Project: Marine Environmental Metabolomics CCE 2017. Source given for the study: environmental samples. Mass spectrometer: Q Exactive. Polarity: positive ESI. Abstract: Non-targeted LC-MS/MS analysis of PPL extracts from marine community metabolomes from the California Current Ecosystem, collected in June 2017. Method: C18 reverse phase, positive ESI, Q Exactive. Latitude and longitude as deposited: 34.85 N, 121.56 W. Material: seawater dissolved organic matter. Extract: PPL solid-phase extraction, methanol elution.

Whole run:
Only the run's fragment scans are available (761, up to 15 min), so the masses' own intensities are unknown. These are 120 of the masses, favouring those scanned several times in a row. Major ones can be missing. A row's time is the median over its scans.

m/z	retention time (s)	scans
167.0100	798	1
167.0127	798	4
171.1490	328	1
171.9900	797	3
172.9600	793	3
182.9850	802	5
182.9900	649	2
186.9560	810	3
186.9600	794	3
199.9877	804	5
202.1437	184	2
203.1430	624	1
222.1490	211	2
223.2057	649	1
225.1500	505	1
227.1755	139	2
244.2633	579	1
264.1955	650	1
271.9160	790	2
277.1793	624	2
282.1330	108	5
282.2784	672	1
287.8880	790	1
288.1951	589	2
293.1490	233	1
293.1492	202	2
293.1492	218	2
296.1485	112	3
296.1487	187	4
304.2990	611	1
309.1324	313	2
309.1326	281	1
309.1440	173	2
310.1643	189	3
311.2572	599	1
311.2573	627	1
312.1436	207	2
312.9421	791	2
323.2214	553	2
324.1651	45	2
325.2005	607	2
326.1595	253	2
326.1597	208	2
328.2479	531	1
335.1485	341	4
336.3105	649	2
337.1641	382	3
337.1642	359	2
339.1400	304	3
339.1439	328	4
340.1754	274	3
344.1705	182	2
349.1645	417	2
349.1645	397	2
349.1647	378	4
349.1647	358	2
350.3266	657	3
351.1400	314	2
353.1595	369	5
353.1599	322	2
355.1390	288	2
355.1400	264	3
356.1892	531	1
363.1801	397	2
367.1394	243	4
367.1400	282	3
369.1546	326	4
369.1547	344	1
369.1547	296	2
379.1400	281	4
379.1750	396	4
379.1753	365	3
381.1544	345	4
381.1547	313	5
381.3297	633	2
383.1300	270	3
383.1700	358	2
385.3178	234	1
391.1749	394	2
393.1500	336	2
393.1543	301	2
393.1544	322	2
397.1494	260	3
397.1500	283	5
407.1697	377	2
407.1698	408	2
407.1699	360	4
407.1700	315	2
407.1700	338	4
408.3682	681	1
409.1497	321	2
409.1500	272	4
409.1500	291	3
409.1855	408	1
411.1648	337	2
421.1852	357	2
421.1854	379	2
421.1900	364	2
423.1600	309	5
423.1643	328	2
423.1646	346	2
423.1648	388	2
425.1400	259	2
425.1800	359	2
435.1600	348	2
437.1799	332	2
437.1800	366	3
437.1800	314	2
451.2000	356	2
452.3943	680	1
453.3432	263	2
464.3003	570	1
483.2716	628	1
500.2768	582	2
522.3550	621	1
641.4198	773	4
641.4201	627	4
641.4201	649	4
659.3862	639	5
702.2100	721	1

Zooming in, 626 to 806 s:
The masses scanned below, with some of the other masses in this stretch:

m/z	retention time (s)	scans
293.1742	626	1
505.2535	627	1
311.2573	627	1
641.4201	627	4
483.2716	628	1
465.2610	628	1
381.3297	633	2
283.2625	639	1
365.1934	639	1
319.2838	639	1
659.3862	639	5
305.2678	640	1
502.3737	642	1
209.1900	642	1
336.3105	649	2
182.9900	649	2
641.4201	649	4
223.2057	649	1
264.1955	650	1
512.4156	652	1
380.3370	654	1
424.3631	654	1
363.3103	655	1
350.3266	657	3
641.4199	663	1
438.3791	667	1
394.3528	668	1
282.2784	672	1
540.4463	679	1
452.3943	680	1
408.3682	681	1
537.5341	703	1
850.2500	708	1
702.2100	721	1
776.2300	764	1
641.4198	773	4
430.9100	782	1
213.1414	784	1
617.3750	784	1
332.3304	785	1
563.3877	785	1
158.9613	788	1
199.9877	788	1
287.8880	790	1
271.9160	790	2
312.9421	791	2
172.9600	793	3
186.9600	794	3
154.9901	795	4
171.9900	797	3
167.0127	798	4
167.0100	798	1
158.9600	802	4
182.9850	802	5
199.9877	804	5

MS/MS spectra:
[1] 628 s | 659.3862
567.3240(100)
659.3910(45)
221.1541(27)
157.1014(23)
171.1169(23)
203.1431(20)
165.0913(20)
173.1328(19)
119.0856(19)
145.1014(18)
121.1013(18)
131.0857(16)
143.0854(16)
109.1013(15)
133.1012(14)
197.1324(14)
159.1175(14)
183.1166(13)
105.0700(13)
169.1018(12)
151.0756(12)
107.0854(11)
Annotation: Low-mass fragments fit 173.1328 C13H17+, 171.1169 C13H15+, 169.1018 C13H13+, 165.0913 C10H13O2+, 159.1175 C12H15+, 157.1014 C12H13+, 151.0756 C9H11O2+, 145.1014 C11H13+, 143.0854 C11H11+, 133.1012 C10H13+, 131.0857 C10H11+, 121.1013 C9H13+, 119.0856 C9H11+, 109.1013 C8H13+, 107.0854 C8H11+, 105.0700 C8H9+. Candidate ion formulas, none certain: C41H56O5P+ 0.13; C31H55N4O11+ 0.10.

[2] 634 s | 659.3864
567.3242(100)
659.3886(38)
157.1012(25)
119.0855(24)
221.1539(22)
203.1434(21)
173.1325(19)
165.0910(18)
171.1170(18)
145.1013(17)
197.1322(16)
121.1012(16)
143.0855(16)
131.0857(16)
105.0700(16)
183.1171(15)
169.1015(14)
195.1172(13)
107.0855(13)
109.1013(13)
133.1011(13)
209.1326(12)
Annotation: Low-mass fragments fit 173.1325 C13H17+, 171.1170 C13H15+, 169.1015 C13H13+, 157.1012 C12H13+, 145.1013 C11H13+, 143.0855 C11H11+, 133.1011 C10H13+, 131.0857 C10H11+, 121.1012 C9H13+, 119.0855 C9H11+, 109.1013 C8H13+, 107.0855 C8H11+, 105.0700 C8H9+. Candidate ion formulas, none certain: C41H56O5P+ 0.10; C31H55N4O11+ 0.09.

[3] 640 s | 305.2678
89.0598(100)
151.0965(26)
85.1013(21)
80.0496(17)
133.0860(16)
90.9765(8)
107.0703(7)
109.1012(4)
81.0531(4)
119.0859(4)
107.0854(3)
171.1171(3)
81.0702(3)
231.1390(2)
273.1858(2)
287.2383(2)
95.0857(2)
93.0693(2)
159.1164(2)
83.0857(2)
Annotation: C17H37O4+; most likely C17H36O4 as [M+H]+. No structure assigned. Class: Organooxygen compounds.
Candidates for C17H36O4 [M+H]+, with the chance of each:
- 2-[2-(2-undecoxyethoxy)ethoxy]ethanol, CCCCCCCCCCCOCCOCCOCCO: 0.46
- none of these: 0.54
Peak assignments:
- m/z 85.1013 C6H13+
- m/z 107.0703 C4H11O3+
- m/z 109.1012 C8H13+
- m/z 151.0965 C6H15O4+

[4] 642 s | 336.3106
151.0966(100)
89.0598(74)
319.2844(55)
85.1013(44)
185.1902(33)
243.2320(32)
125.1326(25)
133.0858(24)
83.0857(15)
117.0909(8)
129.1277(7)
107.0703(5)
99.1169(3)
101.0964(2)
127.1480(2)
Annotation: Tentatively Triethylene Glycol Monododecyl Ether, CCCCCCCCCCCCOCCOCCOCCO or a related isomer (C18H38O4, [M+NH4]+). Class: Organooxygen compounds.
Peak assignments:
- m/z 83.0857 C6H11+
- m/z 85.1013 C6H13+
- m/z 107.0703 C4H11O3+
- m/z 117.0909 C6H13O2+
- m/z 125.1326 C9H17+
- m/z 129.1277 C8H17O+
- m/z 151.0966 C6H15O4+
- m/z 243.2320 C15H31O2+
- m/z 319.2844 C18H39O4+ (NH3 lost)

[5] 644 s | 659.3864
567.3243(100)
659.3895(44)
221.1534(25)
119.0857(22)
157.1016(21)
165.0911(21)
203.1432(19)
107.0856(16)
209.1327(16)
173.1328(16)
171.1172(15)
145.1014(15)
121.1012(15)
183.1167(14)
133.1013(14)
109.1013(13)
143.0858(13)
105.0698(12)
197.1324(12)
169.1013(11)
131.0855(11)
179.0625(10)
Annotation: Low-mass fragments fit 173.1328 C13H17+, 171.1172 C13H15+, 169.1013 C13H13+, 157.1016 C12H13+, 145.1014 C11H13+, 143.0858 C11H11+, 133.1013 C10H13+, 131.0855 C10H11+, 121.1012 C9H13+, 119.0857 C9H11+, 109.1013 C8H13+, 107.0856 C8H11+, 105.0698 C8H9+. Candidate ion formulas, none certain: C41H56O5P+ 0.12; C31H55N4O11+ 0.10.

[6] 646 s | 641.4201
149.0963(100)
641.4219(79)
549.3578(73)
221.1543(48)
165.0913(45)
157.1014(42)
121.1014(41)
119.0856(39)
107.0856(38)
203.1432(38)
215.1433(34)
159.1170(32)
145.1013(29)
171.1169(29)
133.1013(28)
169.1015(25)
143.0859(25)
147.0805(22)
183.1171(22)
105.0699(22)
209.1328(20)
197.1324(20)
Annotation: Composition C42H57O5+; not identified further. Class: Prenol lipids.
Candidates for C42H58O6 [M+H-H2O]+, with the chance of each:
- Fucoxanthin, CC(=O)OC1CC(C)(C)C(=C=CC(C)=CC=CC(C)=CC=CC=C(C)C=CC=C(C)C(=O)CC23OC2(C)CC(O)CC3(C)C)C(C)(O)C1: 0.23
- none of these: 0.77
Peak assignments:
- m/z 105.0699 C8H9+
- m/z 107.0856 C8H11+
- m/z 119.0856 C9H11+
- m/z 121.1014 C9H13+
- m/z 133.1013 C10H13+
- m/z 143.0859 C11H11+
- m/z 145.1013 C11H13+
- m/z 147.0805 C10H11O+
- m/z 149.0963 C10H13O+
- m/z 157.1014 C12H13+
- m/z 159.1170 C12H15+
- m/z 165.0913 C10H13O2+
- m/z 169.1015 C13H13+
- m/z 171.1169 C13H15+
- m/z 183.1171 C14H15+
- m/z 197.1324 C15H17+
- m/z 203.1432 C14H19O+
- m/z 209.1328 C16H17+
- m/z 215.1433 C15H19O+
- m/z 221.1543 C14H21O2+
- m/z 549.3578 C35H49O5+ (C7H8 lost)
- m/z 641.4219 precursor

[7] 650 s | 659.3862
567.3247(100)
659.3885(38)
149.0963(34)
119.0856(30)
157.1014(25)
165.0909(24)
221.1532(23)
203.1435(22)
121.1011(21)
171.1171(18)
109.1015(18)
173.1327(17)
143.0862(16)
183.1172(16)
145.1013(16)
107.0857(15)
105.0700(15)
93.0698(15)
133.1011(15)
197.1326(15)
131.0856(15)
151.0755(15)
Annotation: Low-mass fragments fit 173.1327 C13H17+, 171.1171 C13H15+, 157.1014 C12H13+, 149.0963 C10H13O+, 145.1013 C11H13+, 143.0862 C11H11+, 133.1011 C10H13+, 131.0856 C10H11+, 121.1011 C9H13+, 119.0856 C9H11+, 109.1015 C8H13+, 107.0857 C8H11+, 105.0700 C8H9+, 93.0698 C7H9+. Candidate ion formulas, none certain: C41H56O5P+ 0.13; C31H55N4O11+ 0.10.

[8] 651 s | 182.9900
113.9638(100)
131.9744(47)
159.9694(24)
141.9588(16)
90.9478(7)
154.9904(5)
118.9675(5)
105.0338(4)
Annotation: Reads as inorganic or metal-containing ion.

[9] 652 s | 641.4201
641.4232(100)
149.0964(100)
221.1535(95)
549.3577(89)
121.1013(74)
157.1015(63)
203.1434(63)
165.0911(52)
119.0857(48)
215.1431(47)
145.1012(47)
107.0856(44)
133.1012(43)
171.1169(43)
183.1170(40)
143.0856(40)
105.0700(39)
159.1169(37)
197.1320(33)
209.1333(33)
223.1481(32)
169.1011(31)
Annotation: Composition C42H57O5+; not identified further.
Candidates for C42H58O6 [M+H-H2O]+, with the chance of each:
- Fucoxanthin, CC(=O)OC1CC(C)(C)C(=C=CC(C)=CC=CC(C)=CC=CC=C(C)C=CC=C(C)C(=O)CC23OC2(C)CC(O)CC3(C)C)C(C)(O)C1: 0.23
- none of these: 0.77
Peak assignments:
- m/z 105.0700 C8H9+
- m/z 107.0856 C8H11+
- m/z 119.0857 C9H11+
- m/z 121.1013 C9H13+
- m/z 133.1012 C10H13+
- m/z 143.0856 C11H11+
- m/z 145.1012 C11H13+
- m/z 149.0964 C10H13O+
- m/z 157.1015 C12H13+
- m/z 159.1169 C12H15+
- m/z 165.0911 C10H13O2+
- m/z 169.1011 C13H13+
- m/z 171.1169 C13H15+
- m/z 183.1170 C14H15+
- m/z 197.1320 C15H17+
- m/z 203.1434 C14H19O+
- m/z 209.1333 C16H17+
- m/z 215.1431 C15H19O+
- m/z 221.1535 C14H21O2+
- m/z 223.1481 C17H19+
- m/z 549.3577 C35H49O5+ (C7H8 lost)
- m/z 641.4232 precursor

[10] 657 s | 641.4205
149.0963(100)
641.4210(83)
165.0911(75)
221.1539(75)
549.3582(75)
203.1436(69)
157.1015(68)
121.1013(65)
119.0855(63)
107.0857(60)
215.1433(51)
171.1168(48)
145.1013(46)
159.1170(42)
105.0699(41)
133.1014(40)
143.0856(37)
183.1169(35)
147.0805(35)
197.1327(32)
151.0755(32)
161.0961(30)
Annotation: Composition C42H57O5+; not identified further. Class: Prenol lipids.
Candidates for C42H58O6 [M+H-H2O]+, with the chance of each:
- Fucoxanthin, CC(=O)OC1CC(C)(C)C(=C=CC(C)=CC=CC(C)=CC=CC=C(C)C=CC=C(C)C(=O)CC23OC2(C)CC(O)CC3(C)C)C(C)(O)C1: 0.23
- none of these: 0.77
Peak assignments:
- m/z 105.0699 C8H9+
- m/z 107.0857 C8H11+
- m/z 119.0855 C9H11+
- m/z 121.1013 C9H13+
- m/z 133.1014 C10H13+
- m/z 143.0856 C11H11+
- m/z 145.1013 C11H13+
- m/z 147.0805 C10H11O+
- m/z 149.0963 C10H13O+
- m/z 151.0755 C9H11O2+
- m/z 157.1015 C12H13+
- m/z 159.1170 C12H15+
- m/z 161.0961 C11H13O+
- m/z 165.0911 C10H13O2+
- m/z 171.1168 C13H15+
- m/z 183.1169 C14H15+
- m/z 197.1327 C15H17+
- m/z 203.1436 C14H19O+
- m/z 215.1433 C15H19O+
- m/z 221.1539 C14H21O2+
- m/z 549.3582 C35H49O5+ (C7H8 lost)
- m/z 641.4210 precursor

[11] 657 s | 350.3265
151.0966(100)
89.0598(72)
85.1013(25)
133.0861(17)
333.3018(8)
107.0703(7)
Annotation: Tentatively 2-[2-(2-tridecoxyethoxy)ethoxy]ethanol, CCCCCCCCCCCCCOCCOCCOCCO or a related isomer (C19H40O4, [M+NH4]+). Class: Organooxygen compounds.
Peak assignments:
- m/z 85.1013 C6H13+
- m/z 107.0703 C4H11O3+
- m/z 151.0966 C6H15O4+

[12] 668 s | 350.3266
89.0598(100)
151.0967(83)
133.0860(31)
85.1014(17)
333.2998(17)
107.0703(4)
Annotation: Tentatively 2-[2-(2-tridecoxyethoxy)ethoxy]ethanol, CCCCCCCCCCCCCOCCOCCOCCO or a related isomer (C19H40O4, [M+NH4]+).
Peak assignments:
- m/z 85.1014 C6H13+
- m/z 107.0703 C4H11O3+
- m/z 151.0967 C6H15O4+
- m/z 333.2998 C19H41O4+ (NH3 lost)

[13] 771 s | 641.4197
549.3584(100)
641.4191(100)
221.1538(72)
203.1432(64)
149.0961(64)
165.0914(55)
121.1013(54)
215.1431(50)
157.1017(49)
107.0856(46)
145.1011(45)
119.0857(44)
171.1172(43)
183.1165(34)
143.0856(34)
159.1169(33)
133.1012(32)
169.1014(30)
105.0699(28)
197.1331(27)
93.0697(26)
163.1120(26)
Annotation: Composition C42H57O5+; not identified further.
Candidates for C42H58O6 [M+H-H2O]+, with the chance of each:
- Fucoxanthin, CC(=O)OC1CC(C)(C)C(=C=CC(C)=CC=CC(C)=CC=CC=C(C)C=CC=C(C)C(=O)CC23OC2(C)CC(O)CC3(C)C)C(C)(O)C1: 0.23
- none of these: 0.77
Peak assignments:
- m/z 93.0697 C7H9+
- m/z 105.0699 C8H9+
- m/z 107.0856 C8H11+
- m/z 119.0857 C9H11+
- m/z 121.1013 C9H13+
- m/z 133.1012 C10H13+
- m/z 143.0856 C11H11+
- m/z 145.1011 C11H13+
- m/z 149.0961 C10H13O+
- m/z 157.1017 C12H13+
- m/z 159.1169 C12H15+
- m/z 163.1120 C11H15O+
- m/z 165.0914 C10H13O2+
- m/z 169.1014 C13H13+
- m/z 171.1172 C13H15+
- m/z 183.1165 C14H15+
- m/z 197.1331 C15H17+
- m/z 203.1432 C14H19O+
- m/z 215.1431 C15H19O+
- m/z 221.1538 C14H21O2+
- m/z 549.3584 C35H49O5+ (C7H8 lost)
- m/z 641.4191 precursor

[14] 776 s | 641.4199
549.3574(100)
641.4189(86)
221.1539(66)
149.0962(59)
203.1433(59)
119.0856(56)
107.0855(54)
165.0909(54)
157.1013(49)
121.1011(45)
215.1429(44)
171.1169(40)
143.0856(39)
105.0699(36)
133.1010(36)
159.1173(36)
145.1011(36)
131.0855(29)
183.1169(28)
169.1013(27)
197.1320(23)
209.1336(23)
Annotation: Composition C42H57O5+; not identified further.
Candidates for C42H58O6 [M+H-H2O]+, with the chance of each:
- Fucoxanthin, CC(=O)OC1CC(C)(C)C(=C=CC(C)=CC=CC(C)=CC=CC=C(C)C=CC=C(C)C(=O)CC23OC2(C)CC(O)CC3(C)C)C(C)(O)C1: 0.23
- none of these: 0.77
Peak assignments:
- m/z 105.0699 C8H9+
- m/z 107.0855 C8H11+
- m/z 119.0856 C9H11+
- m/z 121.1011 C9H13+
- m/z 131.0855 C10H11+
- m/z 133.1010 C10H13+
- m/z 143.0856 C11H11+
- m/z 145.1011 C11H13+
- m/z 149.0962 C10H13O+
- m/z 157.1013 C12H13+
- m/z 159.1173 C12H15+
- m/z 165.0909 C10H13O2+
- m/z 169.1013 C13H13+
- m/z 171.1169 C13H15+
- m/z 183.1169 C14H15+
- m/z 197.1320 C15H17+
- m/z 203.1433 C14H19O+
- m/z 215.1429 C15H19O+
- m/z 221.1539 C14H21O2+
- m/z 549.3574 C35H49O5+ (C7H8 lost)
- m/z 641.4189 precursor

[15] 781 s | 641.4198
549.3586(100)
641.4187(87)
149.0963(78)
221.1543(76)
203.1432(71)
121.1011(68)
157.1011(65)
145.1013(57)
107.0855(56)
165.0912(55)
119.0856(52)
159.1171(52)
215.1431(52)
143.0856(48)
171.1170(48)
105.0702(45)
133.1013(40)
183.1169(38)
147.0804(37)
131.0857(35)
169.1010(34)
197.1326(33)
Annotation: Composition C42H57O5+; not identified further. Class: Prenol lipids.
Candidates for C42H58O6 [M+H-H2O]+, with the chance of each:
- Fucoxanthin, CC(=O)OC1CC(C)(C)C(=C=CC(C)=CC=CC(C)=CC=CC=C(C)C=CC=C(C)C(=O)CC23OC2(C)CC(O)CC3(C)C)C(C)(O)C1: 0.23
- none of these: 0.77
Peak assignments:
- m/z 105.0702 C8H9+
- m/z 107.0855 C8H11+
- m/z 119.0856 C9H11+
- m/z 121.1011 C9H13+
- m/z 131.0857 C10H11+
- m/z 133.1013 C10H13+
- m/z 143.0856 C11H11+
- m/z 145.1013 C11H13+
- m/z 147.0804 C10H11O+
- m/z 149.0963 C10H13O+
- m/z 157.1011 C12H13+
- m/z 159.1171 C12H15+
- m/z 165.0912 C10H13O2+
- m/z 169.1010 C13H13+
- m/z 171.1170 C13H15+
- m/z 183.1169 C14H15+
- m/z 197.1326 C15H17+
- m/z 203.1432 C14H19O+
- m/z 215.1431 C15H19O+
- m/z 221.1543 C14H21O2+
- m/z 549.3586 C35H49O5+ (C7H8 lost)
- m/z 641.4187 precursor

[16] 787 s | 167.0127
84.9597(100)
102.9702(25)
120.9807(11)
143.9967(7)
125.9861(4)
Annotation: Reads as inorganic or metal-containing ion.

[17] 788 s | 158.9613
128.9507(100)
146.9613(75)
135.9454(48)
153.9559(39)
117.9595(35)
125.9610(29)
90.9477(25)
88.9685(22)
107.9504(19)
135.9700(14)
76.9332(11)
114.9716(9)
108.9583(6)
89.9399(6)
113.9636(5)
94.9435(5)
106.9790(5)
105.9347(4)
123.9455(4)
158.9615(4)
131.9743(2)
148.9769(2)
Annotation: Reads as salt cluster ion.

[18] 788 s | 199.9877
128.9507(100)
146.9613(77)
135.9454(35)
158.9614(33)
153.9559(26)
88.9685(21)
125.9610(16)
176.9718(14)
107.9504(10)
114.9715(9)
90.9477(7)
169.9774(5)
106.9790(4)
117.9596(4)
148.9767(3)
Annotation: Reads as inorganic or metal-containing ion.

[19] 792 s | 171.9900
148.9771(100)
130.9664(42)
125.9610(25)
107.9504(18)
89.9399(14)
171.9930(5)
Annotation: Reads as inorganic or metal-containing ion.

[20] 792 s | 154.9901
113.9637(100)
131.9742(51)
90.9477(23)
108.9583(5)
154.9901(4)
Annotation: Reads as inorganic or metal-containing ion.

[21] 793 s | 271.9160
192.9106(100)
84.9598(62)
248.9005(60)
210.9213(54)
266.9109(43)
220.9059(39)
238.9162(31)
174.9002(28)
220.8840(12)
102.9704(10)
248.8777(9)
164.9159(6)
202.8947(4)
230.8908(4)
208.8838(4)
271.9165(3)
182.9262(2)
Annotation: Reads as inorganic or metal-containing ion.

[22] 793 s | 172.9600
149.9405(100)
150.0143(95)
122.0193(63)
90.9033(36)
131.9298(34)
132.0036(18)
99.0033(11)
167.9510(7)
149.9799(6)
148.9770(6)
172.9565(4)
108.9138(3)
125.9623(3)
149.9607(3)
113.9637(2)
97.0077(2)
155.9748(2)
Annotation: Reads as inorganic or metal-containing ion.

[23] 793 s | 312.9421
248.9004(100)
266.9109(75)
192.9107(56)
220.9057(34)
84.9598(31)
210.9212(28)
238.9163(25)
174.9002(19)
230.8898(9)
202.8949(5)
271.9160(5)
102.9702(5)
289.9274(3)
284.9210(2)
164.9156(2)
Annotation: Reads as inorganic or metal-containing ion.

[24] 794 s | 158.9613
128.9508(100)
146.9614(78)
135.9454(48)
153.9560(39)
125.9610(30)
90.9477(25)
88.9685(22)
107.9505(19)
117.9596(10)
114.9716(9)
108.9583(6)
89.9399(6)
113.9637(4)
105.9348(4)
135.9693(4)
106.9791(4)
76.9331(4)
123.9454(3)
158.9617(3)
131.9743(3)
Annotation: Reads as salt cluster ion.

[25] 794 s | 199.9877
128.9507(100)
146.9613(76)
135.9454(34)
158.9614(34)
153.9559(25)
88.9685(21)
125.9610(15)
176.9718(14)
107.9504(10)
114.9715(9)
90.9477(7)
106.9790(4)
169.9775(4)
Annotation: Reads as inorganic or metal-containing ion.

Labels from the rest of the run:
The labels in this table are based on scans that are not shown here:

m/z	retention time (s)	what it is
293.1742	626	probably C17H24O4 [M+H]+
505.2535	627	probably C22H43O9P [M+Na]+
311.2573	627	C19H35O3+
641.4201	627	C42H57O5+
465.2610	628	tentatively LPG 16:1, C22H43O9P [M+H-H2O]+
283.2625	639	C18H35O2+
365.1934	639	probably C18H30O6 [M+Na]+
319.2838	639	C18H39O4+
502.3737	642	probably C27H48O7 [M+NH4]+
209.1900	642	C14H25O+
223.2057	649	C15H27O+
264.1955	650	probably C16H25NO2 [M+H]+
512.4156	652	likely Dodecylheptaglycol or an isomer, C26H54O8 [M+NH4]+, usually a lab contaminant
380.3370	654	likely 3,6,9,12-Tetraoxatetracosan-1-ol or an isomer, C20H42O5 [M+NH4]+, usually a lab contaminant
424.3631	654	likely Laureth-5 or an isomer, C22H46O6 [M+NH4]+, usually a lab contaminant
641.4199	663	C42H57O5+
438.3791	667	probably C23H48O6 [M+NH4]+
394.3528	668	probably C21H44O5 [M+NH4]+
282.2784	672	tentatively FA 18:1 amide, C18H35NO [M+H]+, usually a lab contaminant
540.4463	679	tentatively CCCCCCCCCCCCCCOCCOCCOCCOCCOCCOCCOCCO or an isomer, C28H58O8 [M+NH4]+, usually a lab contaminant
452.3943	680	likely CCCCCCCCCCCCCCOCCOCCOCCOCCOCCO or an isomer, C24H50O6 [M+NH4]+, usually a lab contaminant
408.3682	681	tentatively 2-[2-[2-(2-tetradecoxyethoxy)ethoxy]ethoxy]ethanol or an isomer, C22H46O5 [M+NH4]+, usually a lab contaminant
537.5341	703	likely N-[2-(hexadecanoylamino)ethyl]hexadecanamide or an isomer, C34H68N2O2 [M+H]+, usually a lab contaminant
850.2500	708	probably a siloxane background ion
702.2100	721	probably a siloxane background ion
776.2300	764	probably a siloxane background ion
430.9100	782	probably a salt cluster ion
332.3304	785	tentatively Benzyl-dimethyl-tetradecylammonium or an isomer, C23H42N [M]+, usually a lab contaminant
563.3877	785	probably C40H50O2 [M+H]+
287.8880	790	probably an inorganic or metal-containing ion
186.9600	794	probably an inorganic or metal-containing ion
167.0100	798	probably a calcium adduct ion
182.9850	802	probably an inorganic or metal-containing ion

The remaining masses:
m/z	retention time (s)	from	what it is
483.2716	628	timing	probably [M+H]+ of the molecule that gives 465.2610 (tentatively LPG 16:1)
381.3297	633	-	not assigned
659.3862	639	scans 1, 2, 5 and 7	not assigned
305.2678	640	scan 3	probably C17H36O4 [M+H]+
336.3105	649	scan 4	tentatively Triethylene Glycol Monododecyl Ether or an isomer, C18H38O4 [M+NH4]+, usually a lab contaminant
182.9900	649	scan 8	probably an inorganic or metal-containing ion
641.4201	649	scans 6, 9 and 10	C42H57O5+
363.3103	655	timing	probably [M+H]+ of the molecule that gives 380.3370 (likely 3,6,9,12-Tetraoxatetracosan-1-ol or an isomer), usually a lab contaminant
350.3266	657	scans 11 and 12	tentatively 2-[2-(2-tridecoxyethoxy)ethoxy]ethanol or an isomer, C19H40O4 [M+NH4]+, usually a lab contaminant
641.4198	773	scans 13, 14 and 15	C42H57O5+
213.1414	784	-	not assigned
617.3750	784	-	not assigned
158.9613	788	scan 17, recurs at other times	probably a salt cluster ion (perhaps background, or a peak's tail)
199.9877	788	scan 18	probably an inorganic or metal-containing ion
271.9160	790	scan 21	probably an inorganic or metal-containing ion
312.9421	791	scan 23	probably an inorganic or metal-containing ion
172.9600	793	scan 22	probably an inorganic or metal-containing ion
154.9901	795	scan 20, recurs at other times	probably an inorganic or metal-containing ion (perhaps background, or a peak's tail)
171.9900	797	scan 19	probably an inorganic or metal-containing ion
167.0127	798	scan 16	probably an inorganic or metal-containing ion
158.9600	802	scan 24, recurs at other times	probably a salt cluster ion (perhaps background, or a peak's tail)
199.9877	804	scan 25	probably an inorganic or metal-containing ion

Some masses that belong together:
- At 628 s, 2 masses probably come from one molecule, tentatively LPG 16:1 (C22H43O9P): 465.2610 [M+H-H2O]+ and 483.2716 [M+H]+.
- At 654 s, 2 masses probably come from one molecule, likely 3,6,9,12-Tetraoxatetracosan-1-ol or an isomer (C20H42O5), usually a lab contaminant: 380.3370 [M+NH4]+ and 363.3103 [M+H]+.